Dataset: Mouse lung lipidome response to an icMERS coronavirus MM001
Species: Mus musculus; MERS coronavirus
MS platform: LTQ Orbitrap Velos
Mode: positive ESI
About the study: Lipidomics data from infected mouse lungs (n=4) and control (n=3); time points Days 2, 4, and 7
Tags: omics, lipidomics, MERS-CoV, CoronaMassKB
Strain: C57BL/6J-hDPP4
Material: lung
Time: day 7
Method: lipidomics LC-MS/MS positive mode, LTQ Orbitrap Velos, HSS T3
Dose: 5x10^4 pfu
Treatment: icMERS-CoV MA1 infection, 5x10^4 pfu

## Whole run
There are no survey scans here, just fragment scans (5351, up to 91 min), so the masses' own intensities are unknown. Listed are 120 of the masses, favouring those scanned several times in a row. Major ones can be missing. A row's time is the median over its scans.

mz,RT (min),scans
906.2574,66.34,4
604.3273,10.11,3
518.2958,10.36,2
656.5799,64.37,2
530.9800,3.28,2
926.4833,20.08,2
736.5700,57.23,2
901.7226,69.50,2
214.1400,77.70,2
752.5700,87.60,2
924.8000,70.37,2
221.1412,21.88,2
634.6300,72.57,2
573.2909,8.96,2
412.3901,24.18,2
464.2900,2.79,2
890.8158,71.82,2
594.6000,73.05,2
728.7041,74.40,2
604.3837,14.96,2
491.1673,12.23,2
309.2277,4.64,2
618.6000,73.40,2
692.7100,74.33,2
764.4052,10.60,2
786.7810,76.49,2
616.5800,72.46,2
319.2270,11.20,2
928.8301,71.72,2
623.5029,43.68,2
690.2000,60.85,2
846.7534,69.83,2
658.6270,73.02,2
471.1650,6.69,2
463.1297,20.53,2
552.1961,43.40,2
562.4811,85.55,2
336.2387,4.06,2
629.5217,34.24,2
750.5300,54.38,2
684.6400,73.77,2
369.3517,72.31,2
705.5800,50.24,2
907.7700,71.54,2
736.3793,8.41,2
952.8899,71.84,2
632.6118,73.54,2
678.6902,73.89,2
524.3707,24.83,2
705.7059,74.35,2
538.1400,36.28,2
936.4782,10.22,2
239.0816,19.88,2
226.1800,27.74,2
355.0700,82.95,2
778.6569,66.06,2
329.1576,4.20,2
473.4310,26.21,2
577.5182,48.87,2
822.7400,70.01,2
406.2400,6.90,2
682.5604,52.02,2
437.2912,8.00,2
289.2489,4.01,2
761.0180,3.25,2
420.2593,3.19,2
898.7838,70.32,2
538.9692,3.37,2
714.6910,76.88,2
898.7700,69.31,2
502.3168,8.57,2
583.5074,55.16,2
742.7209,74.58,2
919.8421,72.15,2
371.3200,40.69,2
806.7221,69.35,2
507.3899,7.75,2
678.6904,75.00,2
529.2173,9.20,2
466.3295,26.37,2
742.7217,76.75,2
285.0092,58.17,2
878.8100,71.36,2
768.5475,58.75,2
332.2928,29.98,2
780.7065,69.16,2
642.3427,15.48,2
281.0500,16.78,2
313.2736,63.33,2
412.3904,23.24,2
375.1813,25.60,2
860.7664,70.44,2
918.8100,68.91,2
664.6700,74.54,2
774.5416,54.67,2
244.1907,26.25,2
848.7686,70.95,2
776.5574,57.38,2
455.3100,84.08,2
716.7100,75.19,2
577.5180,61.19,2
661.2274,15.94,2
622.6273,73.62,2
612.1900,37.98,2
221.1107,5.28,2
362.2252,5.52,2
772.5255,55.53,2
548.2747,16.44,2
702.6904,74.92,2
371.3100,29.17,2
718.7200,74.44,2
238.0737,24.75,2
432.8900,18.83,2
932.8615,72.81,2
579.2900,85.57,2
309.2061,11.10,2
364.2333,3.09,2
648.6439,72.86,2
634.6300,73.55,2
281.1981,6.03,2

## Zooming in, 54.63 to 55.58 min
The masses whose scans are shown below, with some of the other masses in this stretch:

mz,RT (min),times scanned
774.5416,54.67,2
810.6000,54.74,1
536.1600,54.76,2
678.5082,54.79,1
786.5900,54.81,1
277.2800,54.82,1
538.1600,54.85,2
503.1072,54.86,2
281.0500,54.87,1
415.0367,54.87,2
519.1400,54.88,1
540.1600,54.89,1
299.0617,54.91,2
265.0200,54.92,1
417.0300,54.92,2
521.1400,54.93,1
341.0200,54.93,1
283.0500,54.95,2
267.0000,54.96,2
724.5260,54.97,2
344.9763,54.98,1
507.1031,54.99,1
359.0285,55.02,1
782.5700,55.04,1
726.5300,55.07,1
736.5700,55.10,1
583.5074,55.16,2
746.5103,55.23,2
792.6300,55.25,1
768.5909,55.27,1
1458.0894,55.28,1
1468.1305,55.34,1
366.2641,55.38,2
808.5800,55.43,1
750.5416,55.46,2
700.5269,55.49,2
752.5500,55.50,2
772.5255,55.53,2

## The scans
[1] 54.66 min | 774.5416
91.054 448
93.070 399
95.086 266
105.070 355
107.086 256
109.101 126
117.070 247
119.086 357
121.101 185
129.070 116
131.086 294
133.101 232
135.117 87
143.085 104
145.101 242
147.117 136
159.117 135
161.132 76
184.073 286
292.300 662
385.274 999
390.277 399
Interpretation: [M+H]+ of PE O-40:8, C45H76NO7P; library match, given at the level the spectrum supports. Only the total of carbons and double bonds is known. Compound class: ether phosphatidylethanolamine.

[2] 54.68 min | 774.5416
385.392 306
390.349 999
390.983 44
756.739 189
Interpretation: The ion is C45H77NO7P+. Class: Glycerophospholipids. This scan alone may not settle the call.

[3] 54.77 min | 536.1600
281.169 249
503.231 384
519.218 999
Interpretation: Reads as siloxane background ion. This scan alone may not settle the call.

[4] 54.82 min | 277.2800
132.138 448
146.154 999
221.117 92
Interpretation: Not annotated.

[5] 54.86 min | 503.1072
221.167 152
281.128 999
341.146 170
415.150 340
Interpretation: Reads as siloxane background ion. This scan alone may not settle the call.

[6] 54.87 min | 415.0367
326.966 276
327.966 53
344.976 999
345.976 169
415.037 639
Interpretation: Reads as inorganic or metal-containing ion.

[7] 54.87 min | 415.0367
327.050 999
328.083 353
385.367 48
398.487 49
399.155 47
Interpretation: Reads as inorganic or metal-containing ion. This scan alone may not settle the call.

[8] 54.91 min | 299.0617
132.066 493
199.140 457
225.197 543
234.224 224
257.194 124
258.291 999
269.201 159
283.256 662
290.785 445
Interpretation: Best ion formula, uncertain: C12H16N2O3PS+.

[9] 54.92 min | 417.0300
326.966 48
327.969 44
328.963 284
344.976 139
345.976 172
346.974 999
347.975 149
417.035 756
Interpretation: Reads as inorganic or metal-containing ion.

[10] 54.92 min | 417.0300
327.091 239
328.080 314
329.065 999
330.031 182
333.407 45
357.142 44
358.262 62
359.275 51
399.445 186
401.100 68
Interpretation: Reads as inorganic or metal-containing ion. This scan alone may not settle the call.

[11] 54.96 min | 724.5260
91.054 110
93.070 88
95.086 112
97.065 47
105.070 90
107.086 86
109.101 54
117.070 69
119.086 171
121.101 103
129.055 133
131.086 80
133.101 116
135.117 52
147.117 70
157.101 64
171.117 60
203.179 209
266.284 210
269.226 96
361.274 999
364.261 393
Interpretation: The ion is C41H75NO7P+. Class: Glycerophospholipids.

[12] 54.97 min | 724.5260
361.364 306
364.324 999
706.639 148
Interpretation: The ion is C41H75NO7P+. Class: Glycerophospholipids. This scan alone may not settle the call.

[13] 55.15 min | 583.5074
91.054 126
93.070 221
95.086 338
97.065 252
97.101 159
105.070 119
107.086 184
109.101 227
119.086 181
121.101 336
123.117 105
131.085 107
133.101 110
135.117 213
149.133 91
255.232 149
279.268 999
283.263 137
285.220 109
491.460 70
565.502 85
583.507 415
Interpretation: Best ion formula, uncertain: C39H67O3+.

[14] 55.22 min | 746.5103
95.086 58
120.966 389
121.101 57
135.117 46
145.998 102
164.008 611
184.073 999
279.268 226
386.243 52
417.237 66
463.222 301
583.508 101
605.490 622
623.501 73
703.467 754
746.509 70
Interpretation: Formula only (level 4): ion C43H73NO7P+; adduct uncertain.

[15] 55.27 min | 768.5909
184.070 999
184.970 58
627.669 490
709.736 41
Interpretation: Best ion formula, uncertain: C44H83NO7P+.

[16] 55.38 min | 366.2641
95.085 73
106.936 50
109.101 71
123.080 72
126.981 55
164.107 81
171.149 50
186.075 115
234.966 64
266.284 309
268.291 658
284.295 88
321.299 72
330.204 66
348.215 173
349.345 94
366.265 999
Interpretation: Small ions: 109.101 C8H13+, 95.085 C7H11+.

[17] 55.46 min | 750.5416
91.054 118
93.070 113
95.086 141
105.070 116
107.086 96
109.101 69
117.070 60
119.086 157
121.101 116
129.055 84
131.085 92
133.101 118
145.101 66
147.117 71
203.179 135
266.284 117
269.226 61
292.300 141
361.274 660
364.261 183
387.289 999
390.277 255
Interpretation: The ion is C43H77NO7P+. Class: Glycerophospholipids.

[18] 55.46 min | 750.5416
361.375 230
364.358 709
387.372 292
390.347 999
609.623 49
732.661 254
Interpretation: The ion is C43H77NO7P+. Class: Glycerophospholipids. This scan alone may not settle the call.

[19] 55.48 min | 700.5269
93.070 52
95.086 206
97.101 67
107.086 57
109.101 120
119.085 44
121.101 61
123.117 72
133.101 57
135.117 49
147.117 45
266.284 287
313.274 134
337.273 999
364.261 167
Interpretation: [M+H]+ of PE O-34:3, C39H74NO7P; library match, given at the level the spectrum supports. Only the total of carbons and double bonds is known. Class: ether phosphatidylethanolamine.

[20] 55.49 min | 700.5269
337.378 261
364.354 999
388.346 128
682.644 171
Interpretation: The ion is C39H75NO7P+. This scan alone may not settle the call. Much of the strong signal is not assigned to this ion.

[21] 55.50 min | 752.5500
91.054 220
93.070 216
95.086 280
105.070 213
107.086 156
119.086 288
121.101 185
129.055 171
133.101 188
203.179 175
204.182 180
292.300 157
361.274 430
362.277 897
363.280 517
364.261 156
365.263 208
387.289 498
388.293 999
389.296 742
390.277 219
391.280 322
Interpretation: Best ion formula, uncertain: C43H77NO7P+. What was isolated is the M+2 isotope of that ion.

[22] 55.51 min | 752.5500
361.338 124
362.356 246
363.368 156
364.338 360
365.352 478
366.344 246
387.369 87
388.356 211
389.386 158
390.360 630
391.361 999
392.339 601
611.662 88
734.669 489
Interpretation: Best ion formula, uncertain: C43H77NO7P+. What was isolated is the M+2 isotope of that ion.

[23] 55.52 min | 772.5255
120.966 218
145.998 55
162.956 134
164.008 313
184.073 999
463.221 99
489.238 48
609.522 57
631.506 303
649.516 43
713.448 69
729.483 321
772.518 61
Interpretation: Neutral losses: C2H8NO4P to 631.506. Best ion formula, uncertain: C43H76NNaO7P+.

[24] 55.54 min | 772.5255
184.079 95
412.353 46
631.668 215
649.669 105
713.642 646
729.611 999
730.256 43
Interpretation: Best ion formula, uncertain: C43H76NNaO7P+. This scan alone may not settle the call. Much of the strong signal is not assigned to this ion.

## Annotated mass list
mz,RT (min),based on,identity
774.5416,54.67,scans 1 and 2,"putatively PE O-40:8, C45H76NO7P [M+H]+"
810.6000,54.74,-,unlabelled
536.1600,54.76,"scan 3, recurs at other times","probably a siloxane background ion (perhaps background, or a peak's tail)"
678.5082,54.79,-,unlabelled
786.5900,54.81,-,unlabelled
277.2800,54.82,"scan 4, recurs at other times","unlabelled (perhaps background, or a peak's tail)"
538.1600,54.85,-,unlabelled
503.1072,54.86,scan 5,probably a siloxane background ion
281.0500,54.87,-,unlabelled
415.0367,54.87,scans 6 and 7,probably an inorganic or metal-containing ion
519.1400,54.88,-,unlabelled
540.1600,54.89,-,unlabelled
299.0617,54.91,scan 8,tentatively C12H16N2O3PS+
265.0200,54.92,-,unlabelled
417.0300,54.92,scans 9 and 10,probably an inorganic or metal-containing ion
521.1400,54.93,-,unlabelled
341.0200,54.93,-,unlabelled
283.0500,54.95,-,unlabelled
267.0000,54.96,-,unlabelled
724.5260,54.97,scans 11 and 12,C41H75NO7P+
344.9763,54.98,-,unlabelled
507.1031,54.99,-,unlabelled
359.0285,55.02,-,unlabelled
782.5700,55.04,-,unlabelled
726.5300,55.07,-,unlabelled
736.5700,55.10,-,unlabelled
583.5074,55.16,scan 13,tentatively C39H67O3+
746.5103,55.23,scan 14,C43H73NO7P+
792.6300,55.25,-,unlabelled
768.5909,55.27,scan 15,tentatively C44H83NO7P+
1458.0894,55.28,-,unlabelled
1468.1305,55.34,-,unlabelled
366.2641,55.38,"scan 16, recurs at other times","unlabelled (perhaps background, or a peak's tail)"
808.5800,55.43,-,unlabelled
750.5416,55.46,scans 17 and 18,C43H77NO7P+
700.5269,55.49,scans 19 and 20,"putatively PE O-34:3, C39H74NO7P [M+H]+"
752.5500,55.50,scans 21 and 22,perhaps an isotope peak of C43H77NO7P+
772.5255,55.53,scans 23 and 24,tentatively C43H76NNaO7P+